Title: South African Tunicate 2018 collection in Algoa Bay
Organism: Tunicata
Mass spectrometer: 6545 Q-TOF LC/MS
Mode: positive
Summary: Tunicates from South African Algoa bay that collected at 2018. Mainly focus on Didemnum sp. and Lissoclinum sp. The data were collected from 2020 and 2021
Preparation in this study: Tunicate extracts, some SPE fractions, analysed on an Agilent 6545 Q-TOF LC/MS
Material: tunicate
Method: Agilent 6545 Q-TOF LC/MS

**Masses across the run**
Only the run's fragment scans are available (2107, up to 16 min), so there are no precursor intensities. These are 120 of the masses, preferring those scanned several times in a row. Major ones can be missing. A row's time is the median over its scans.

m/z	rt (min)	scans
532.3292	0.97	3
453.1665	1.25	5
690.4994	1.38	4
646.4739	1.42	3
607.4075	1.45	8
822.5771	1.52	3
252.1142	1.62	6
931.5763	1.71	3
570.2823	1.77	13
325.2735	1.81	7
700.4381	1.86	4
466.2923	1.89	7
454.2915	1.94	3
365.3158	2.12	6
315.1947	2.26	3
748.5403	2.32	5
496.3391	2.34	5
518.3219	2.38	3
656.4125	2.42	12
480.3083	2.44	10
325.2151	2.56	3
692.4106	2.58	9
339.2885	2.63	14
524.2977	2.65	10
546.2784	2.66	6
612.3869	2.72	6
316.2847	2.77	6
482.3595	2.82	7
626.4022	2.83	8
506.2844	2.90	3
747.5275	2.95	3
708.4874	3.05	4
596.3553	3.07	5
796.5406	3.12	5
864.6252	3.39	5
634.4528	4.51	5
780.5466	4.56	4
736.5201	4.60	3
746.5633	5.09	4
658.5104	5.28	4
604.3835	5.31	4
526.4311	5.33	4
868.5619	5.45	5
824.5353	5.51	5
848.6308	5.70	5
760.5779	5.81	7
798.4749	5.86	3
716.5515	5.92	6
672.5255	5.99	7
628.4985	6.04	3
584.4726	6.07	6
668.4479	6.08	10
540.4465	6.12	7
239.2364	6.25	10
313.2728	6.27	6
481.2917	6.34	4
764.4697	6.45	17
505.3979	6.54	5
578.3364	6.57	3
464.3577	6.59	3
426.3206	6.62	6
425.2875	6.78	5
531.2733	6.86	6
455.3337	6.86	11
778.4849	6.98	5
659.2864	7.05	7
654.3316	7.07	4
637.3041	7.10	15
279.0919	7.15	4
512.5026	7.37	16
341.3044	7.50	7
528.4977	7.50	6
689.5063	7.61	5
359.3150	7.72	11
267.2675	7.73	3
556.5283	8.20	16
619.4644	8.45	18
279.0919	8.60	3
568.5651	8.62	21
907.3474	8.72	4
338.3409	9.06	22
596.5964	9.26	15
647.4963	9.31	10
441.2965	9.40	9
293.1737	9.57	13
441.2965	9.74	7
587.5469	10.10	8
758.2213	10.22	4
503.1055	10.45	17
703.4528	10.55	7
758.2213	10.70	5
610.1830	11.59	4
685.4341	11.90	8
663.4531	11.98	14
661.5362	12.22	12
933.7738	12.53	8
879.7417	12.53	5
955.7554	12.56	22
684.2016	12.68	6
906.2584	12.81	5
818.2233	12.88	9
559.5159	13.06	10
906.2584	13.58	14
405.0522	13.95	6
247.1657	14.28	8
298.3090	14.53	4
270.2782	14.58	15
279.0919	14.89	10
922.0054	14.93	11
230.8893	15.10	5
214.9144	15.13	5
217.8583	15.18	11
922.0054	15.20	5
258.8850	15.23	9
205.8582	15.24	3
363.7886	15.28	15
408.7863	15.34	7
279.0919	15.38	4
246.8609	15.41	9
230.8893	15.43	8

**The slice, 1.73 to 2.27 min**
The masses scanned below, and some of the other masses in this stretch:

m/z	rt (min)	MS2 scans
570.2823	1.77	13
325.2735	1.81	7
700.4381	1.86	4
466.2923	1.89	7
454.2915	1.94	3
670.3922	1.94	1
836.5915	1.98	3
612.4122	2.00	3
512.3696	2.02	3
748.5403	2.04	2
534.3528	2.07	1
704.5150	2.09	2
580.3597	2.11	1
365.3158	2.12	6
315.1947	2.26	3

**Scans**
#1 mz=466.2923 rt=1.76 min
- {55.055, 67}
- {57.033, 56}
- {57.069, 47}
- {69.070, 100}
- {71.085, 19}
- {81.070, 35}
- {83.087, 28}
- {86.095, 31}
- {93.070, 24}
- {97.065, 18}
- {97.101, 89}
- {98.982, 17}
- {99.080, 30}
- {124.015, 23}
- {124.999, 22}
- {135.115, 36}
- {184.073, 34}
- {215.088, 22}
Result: Composition C22H45NO7P+; not identified further. (p = 0.98). Likely class: Glycerophospholipids.
Peak formulas, by exact mass: 124.999 C2H6O4P+; 124.015 C2H7NO3P+; 99.080 C6H11O+; 97.101 C7H13+; 97.065 C6H9O+; 93.070 C7H9+; 81.070 C6H9+; 71.085 C5H11+; 69.070 C5H9+; 57.069 C4H9+; 57.033 C3H5O+; 55.055 C4H7+

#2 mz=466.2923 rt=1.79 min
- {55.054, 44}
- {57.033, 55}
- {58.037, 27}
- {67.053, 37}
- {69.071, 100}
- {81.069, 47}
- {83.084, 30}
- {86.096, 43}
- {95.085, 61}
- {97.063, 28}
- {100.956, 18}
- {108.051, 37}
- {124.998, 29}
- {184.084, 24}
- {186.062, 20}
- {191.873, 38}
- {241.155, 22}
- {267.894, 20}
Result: C22H45NO7P+; most likely C22H44NO7P as [M+H]+. No structure assigned. A better scan would help confirm this. (p = 0.77).
Peak formulas, by exact mass: 241.155 C10H26O4P+; 95.085 C7H11+; 86.096 C5H12N+; 81.069 C6H9+; 69.071 C5H9+; 67.053 C5H7+; 57.033 C3H5O+; 55.054 C4H7+

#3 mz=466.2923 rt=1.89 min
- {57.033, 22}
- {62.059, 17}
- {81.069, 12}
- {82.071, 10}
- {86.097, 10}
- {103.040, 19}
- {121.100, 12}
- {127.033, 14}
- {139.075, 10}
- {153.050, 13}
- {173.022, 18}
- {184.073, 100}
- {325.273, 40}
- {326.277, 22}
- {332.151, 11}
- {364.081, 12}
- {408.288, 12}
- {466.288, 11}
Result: Ion formula probably C22H45NO7P+. (p = 0.82).
Peak formulas, by exact mass: 466.288 C22H45NO7P+ (precursor); 408.288 C20H43NO5P+ loss of C2H2O2; 325.273 C20H37O3+ loss of C2H8NO4P; 173.022 C3H10O6P+; 139.075 C8H11O2+; 121.100 C9H13+; 103.040 C4H7O3+; 86.097 C5H12N+; 81.069 C6H9+; 62.059 C2H8NO+; 57.033 C3H5O+

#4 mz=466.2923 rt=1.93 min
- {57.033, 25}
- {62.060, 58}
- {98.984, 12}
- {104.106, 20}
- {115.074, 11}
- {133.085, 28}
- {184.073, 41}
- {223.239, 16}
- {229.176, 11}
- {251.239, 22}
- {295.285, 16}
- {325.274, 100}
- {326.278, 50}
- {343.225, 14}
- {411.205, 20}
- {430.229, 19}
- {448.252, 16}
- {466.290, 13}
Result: Composition C22H45NO7P+; not identified further. (p = 0.96). Likely class: Glycerophospholipids.
Peak formulas, by exact mass: 466.290 C22H45NO7P+ (precursor); 343.225 C15H36O6P+ loss of C7H9NO; 325.274 C20H37O3+ loss of C2H8NO4P; 104.106 C5H14NO+; 98.984 H4O4P+; 62.060 C2H8NO+; 57.033 C3H5O+

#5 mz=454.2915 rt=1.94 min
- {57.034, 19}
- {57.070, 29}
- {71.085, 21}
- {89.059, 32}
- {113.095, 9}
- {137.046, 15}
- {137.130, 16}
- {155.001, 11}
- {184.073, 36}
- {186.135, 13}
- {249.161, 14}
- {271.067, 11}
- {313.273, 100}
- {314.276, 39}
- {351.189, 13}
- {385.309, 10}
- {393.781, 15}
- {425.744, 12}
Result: Ion formula probably C21H45NO7P+. (p = 0.75).
Peak formulas, by exact mass: 313.273 C19H37O3+ loss of C2H8NO4P; 249.161 C12H26O3P+; 137.046 C7H7NO2+•; 113.095 C7H13O+; 89.059 C4H9O2+; 71.085 C5H11+; 57.070 C4H9+; 57.034 C3H5O+

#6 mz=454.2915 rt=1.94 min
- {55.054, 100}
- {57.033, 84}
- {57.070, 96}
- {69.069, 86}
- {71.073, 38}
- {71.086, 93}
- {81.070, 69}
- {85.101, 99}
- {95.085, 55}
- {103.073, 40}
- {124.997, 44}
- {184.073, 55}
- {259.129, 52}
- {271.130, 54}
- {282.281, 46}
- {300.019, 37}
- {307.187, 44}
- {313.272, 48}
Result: Ion formula probably C21H45NO7P+. A better scan would help confirm this. (p = 0.74).
Peak formulas, by exact mass: 313.272 C19H37O3+ loss of C2H8NO4P; 271.130 C10H24O6P+ loss of C11H21NO; 259.129 C9H24O6P+ loss of C12H21NO; 95.085 C7H11+; 85.101 C6H13+; 81.070 C6H9+; 71.086 C5H11+; 69.069 C5H9+; 57.070 C4H9+; 57.033 C3H5O+; 55.054 C4H7+

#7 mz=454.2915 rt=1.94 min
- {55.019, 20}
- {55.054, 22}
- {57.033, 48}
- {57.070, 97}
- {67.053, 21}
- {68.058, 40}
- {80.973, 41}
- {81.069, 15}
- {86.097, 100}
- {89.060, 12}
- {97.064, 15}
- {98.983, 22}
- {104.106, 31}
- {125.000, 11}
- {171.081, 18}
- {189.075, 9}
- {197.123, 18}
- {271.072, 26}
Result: A weak lead: LPC 13:0, C21H44NO7P, [M+H]+. (p = 0.53).
Peak formulas, by exact mass: 171.081 C12H11O+; 125.000 C2H6O4P+; 104.106 C5H14NO+; 97.064 C6H9O+; 89.060 C4H9O2+; 86.097 C5H12N+; 81.069 C6H9+; 80.973 H2O3P+; 57.070 C4H9+; 57.033 C3H5O+; 55.054 C4H7+; 55.019 C3H3O+

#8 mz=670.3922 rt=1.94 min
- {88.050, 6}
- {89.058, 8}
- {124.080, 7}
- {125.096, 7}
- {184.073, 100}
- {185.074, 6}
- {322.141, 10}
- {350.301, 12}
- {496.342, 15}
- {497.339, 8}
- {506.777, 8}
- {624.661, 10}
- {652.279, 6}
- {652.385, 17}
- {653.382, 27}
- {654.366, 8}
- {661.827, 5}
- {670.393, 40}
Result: Ion formula probably C31H61NO12P+. (p = 0.61).
Peak formulas, by exact mass: 670.393 C31H61NO12P+ (precursor); 652.385 C31H59NO11P+ loss of H2O; 497.339 C28H50O5P+; 496.342 C24H51NO7P+ loss of C7H10O5; 322.141 C13H25NO6P+; 125.096 C8H13O+

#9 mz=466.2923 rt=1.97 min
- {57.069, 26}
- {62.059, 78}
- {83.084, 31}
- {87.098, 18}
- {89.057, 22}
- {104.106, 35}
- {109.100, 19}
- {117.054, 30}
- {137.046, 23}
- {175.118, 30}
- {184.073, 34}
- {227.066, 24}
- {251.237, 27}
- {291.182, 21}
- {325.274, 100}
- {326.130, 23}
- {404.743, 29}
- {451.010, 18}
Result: Ion formula probably C22H45NO7P+. (p = 0.75). Likely class: Glycerophospholipids.
Peak formulas, by exact mass: 325.274 C20H37O3+ loss of C2H8NO4P; 251.237 C17H31O+; 137.046 C7H7NO2+•; 117.054 C5H9O3+; 62.059 C2H8NO+; 57.069 C4H9+

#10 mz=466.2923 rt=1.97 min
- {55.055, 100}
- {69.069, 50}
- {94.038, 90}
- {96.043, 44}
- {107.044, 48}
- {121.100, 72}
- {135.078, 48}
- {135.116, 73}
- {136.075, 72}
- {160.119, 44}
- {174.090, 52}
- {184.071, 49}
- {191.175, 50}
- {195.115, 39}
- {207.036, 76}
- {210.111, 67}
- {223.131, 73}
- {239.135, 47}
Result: Composition C22H45NO7P+; not identified further. A better scan would help confirm this.

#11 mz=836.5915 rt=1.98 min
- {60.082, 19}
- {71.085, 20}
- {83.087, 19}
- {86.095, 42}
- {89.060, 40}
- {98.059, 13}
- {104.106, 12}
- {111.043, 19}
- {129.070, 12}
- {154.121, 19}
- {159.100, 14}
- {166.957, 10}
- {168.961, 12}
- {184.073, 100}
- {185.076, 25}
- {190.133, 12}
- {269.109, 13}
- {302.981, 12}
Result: Small ions: 129.070 C10H9+, 89.060 C4H9O2+, 71.085 C5H11+, 60.082 C3H10N+. Often a marker: 89.060 (polyethylene glycol unit); isomers are possible. No formula scored well. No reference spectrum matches.

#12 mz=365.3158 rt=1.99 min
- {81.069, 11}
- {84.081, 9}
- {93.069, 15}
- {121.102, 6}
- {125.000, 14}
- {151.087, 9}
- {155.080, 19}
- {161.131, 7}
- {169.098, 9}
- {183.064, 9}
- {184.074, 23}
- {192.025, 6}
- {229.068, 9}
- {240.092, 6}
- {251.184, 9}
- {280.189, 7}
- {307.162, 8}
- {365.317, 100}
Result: Small ions: 84.081 C5H10N+, 81.069 C6H9+. Often a marker: 84.081 (lysine or pipecolate immonium); isomers are possible. No formula scored well. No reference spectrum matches.

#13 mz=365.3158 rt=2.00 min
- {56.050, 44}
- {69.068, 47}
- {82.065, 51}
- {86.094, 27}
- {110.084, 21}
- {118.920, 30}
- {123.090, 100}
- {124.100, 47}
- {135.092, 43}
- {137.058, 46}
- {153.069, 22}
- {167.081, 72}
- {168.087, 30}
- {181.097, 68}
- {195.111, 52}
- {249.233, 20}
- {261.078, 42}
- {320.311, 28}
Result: Small ions: 167.081 C8H11N2O2+, 135.092 C8H11N2+, 82.065 C5H8N+, 56.050 C3H6N+. No formula scored well. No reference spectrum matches.

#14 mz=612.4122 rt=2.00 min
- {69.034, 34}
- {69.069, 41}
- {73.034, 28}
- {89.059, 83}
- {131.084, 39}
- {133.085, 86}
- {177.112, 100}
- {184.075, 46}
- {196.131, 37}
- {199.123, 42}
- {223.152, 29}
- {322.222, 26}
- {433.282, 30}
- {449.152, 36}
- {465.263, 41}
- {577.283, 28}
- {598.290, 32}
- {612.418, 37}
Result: Small ions: 89.059 C4H9O2+, 69.034 C4H5O+. Often a marker: 89.059 (polyethylene glycol unit); isomers are possible. No formula scored well. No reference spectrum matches.

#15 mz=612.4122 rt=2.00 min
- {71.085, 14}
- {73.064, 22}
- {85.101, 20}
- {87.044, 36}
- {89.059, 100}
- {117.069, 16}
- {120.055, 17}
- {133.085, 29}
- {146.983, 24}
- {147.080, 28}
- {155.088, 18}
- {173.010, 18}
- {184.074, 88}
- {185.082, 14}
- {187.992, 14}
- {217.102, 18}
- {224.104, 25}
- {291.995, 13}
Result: Small ions: 120.055 C6H6N3+, 89.059 C4H9O2+, 87.044 C4H7O2+, 85.101 C6H13+, 71.085 C5H11+. Often a marker: 89.059 (polyethylene glycol unit); isomers are possible. No formula scored well. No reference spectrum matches.

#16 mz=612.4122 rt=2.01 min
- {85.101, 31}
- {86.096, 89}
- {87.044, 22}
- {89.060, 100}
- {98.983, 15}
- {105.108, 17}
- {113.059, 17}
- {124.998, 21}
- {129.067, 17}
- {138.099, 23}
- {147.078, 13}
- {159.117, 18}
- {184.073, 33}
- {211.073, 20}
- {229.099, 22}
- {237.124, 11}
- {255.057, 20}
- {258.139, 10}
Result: Small ions: 159.117 C12H15+, 89.060 C4H9O2+, 87.044 C4H7O2+, 86.096 C5H12N+, 85.101 C6H13+. Often a marker: 89.060 (polyethylene glycol unit); isomers are possible. No formula scored well. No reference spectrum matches.

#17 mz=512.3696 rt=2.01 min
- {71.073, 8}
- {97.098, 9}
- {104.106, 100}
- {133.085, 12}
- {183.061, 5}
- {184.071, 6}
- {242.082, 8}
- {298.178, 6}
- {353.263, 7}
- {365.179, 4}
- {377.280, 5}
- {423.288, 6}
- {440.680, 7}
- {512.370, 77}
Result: C25H55NO7P+; most likely C25H54NO7P as [M+H]+. No structure assigned. (p = 0.82). Likely class: Glycerophospholipids. A better scan would help confirm this.
Structure candidates for C25H54NO7P [M+H]+, most likely first: 1-O-(2-methoxyhexadecyl)-glycerol-3-phosphocholine, CCCCCCCCCCCCCCC(COCC(O)COP(=O)([O-])OCC[N+](C)(C)C)OC, p=0.20; CCCCCCCCCCCCCCCC(C)(O)OCC(O)COP(=O)([O-])OCC[N+](C)(C)C, p=0.03; other, p=0.77
Peak formulas, by exact mass: 512.370 C25H55NO7P+ (precursor); 423.288 C21H44O6P+ loss of C4H11NO; 377.280 C20H42O4P+ loss of C5H13NO3; 298.178 C12H29NO5P+; 104.106 C5H14NO+

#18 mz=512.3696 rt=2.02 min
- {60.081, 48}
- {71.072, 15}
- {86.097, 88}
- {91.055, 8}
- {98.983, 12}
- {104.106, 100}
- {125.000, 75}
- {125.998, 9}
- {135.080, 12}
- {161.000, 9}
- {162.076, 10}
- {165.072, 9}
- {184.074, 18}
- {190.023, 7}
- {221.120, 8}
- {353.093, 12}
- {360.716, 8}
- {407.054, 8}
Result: C25H55NO7P+; most likely C25H54NO7P as [M+H]+. No structure assigned. (p = 0.84). Likely class: Glycerophospholipids.
Structure candidates for C25H54NO7P [M+H]+, most likely first: 1-O-(2-methoxyhexadecyl)-glycerol-3-phosphocholine, CCCCCCCCCCCCCCC(COCC(O)COP(=O)([O-])OCC[N+](C)(C)C)OC, p=0.22; CCCCCCCCCCCCCCCC(C)(O)OCC(O)COP(=O)([O-])OCC[N+](C)(C)C, p=0.04; other, p=0.74
Peak formulas, by exact mass: 162.076 C6H12NO4+; 161.000 C5H6O4P+; 135.080 C9H11O+; 125.000 C2H6O4P+; 104.106 C5H14NO+; 98.983 H4O4P+; 91.055 C7H7+; 86.097 C5H12N+; 60.081 C3H10N+

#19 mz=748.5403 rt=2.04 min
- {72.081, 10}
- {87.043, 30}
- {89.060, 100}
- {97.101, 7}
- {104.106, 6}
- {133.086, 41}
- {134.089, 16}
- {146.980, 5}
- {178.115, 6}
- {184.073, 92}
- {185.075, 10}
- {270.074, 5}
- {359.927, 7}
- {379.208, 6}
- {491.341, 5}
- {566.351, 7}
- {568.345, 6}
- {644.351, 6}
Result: Small ions: 97.101 C7H13+, 89.060 C4H9O2+, 87.043 C4H7O2+, 72.081 C4H10N+. Often a marker: 89.060 (polyethylene glycol unit); isomers are possible. No formula scored well. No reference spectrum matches.

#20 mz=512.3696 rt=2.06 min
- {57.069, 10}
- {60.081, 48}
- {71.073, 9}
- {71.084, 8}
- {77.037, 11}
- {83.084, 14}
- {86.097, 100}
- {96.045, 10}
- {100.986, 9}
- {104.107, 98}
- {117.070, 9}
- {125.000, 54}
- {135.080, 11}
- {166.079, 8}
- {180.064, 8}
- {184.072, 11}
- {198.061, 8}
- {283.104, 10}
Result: C25H55NO7P+; most likely C25H54NO7P as [M+H]+. No structure assigned. (p = 0.84). Likely class: Glycerophospholipids.
Structure candidates for C25H54NO7P [M+H]+, most likely first: 1-O-(2-methoxyhexadecyl)-glycerol-3-phosphocholine, CCCCCCCCCCCCCCC(COCC(O)COP(=O)([O-])OCC[N+](C)(C)C)OC, p=0.22; CCCCCCCCCCCCCCCC(C)(O)OCC(O)COP(=O)([O-])OCC[N+](C)(C)C, p=0.04; other, p=0.74
Peak formulas, by exact mass: 135.080 C9H11O+; 125.000 C2H6O4P+; 117.070 C9H9+; 104.107 C5H14NO+; 100.986 C3HO4+; 86.097 C5H12N+; 60.081 C3H10N+; 57.069 C4H9+

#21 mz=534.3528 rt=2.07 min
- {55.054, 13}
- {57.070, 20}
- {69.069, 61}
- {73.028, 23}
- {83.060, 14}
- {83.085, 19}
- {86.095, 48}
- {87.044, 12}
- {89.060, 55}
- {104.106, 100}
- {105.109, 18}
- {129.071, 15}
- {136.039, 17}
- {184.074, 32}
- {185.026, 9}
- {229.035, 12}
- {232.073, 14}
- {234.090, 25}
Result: Appears at about the same time as scan 17, and together they fit one molecule, C25H54NO7P, as [M+H]+ there and [M+Na]+ here. The ion is then C25H54NNaO7P+.
Peak formulas, by exact mass: 136.039 C7H6NO2+; 129.071 C10H9+; 104.106 C5H14NO+; 87.044 C4H7O2+; 83.085 C6H11+; 73.028 C3H5O2+; 69.069 C5H9+; 57.070 C4H9+; 55.054 C4H7+

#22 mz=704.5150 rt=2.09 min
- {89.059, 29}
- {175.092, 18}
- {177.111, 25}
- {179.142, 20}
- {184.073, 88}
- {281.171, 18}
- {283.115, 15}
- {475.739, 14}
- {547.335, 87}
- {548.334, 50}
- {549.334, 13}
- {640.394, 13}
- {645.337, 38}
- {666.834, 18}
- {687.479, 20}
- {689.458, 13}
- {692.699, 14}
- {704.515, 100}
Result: Small ions: 89.059 C4H9O2+. Often a marker: 89.059 (polyethylene glycol unit); isomers are possible. No formula scored well. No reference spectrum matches.

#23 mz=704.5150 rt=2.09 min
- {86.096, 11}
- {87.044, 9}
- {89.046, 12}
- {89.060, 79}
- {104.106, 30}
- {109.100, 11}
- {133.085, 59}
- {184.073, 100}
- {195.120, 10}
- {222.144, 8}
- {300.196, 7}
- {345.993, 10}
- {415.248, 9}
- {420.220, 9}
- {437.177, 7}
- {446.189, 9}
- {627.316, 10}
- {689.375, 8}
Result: Small ions: 104.106 C5H14NO+, 89.060 C4H9O2+, 87.044 C4H7O2+, 86.096 C5H12N+. Often a marker: 104.106 (choline), 89.060 (polyethylene glycol unit); isomers are possible. No formula scored well. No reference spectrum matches.

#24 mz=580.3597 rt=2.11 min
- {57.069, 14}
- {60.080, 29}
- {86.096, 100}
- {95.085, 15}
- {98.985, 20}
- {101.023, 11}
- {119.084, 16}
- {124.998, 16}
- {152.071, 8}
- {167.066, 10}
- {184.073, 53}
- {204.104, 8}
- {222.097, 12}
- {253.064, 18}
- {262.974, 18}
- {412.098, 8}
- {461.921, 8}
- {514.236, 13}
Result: Ion formula probably C26H56NNaO9P+. Another ion of the same compound would help confirm this. (p = 0.76).
Peak formulas, by exact mass: 222.097 C8H16NO6+; 152.071 C8H10NO2+; 101.023 C4H5O3+; 95.085 C7H11+; 86.096 C5H12N+; 60.080 C3H10N+; 57.069 C4H9+

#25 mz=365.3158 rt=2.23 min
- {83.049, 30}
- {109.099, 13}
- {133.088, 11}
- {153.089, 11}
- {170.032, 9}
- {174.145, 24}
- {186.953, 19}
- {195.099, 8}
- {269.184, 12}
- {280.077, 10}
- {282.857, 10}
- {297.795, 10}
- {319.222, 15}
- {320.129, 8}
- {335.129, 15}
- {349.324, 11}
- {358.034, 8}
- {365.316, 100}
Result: Ion formula probably C22H41N2O2+. A better scan would help confirm this.

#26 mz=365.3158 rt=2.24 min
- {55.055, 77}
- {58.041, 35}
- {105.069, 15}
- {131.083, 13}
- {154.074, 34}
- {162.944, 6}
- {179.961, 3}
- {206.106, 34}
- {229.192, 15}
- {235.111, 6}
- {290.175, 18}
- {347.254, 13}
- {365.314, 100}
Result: Ion formula probably C22H41N2O2+. A better scan would help confirm this. (p = 0.82).
Peak formulas, by exact mass: 365.314 C22H41N2O2+ (precursor); 229.192 C12H25N2O2+ loss of C10H16; 154.074 C7H10N2O2+•; 55.055 C4H7+

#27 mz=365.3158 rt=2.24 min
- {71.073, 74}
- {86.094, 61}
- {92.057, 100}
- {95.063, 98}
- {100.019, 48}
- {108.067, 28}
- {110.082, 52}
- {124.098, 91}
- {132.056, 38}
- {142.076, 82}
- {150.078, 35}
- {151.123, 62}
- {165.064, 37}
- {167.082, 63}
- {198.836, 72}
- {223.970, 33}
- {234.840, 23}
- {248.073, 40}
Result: Ion formula probably C22H41N2O2+. A better scan would help confirm this.

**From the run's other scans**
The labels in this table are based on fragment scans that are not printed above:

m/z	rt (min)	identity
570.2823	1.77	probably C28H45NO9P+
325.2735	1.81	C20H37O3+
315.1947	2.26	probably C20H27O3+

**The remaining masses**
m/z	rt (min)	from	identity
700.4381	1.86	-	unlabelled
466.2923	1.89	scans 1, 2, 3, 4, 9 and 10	probably C22H44NO7P [M+H]+
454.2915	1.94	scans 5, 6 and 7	tentatively LPC 13:0, C21H44NO7P [M+H]+, often an added standard
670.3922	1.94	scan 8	tentatively C31H61NO12P+
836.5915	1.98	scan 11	unlabelled
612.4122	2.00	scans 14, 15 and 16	unlabelled
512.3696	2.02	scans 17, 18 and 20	probably C25H54NO7P [M+H]+
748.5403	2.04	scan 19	unlabelled
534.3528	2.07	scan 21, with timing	probably [M+Na]+ of the molecule that gives 512.3696 (C25H54NO7P)
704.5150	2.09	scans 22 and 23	unlabelled
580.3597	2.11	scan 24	tentatively C26H56NNaO9P+
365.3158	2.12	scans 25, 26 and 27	tentatively C22H41N2O2+

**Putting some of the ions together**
- At 2.02 min, 2 masses probably come from one molecule, C25H54NO7P: 512.3696 [M+H]+ and 534.3528 [M+Na]+.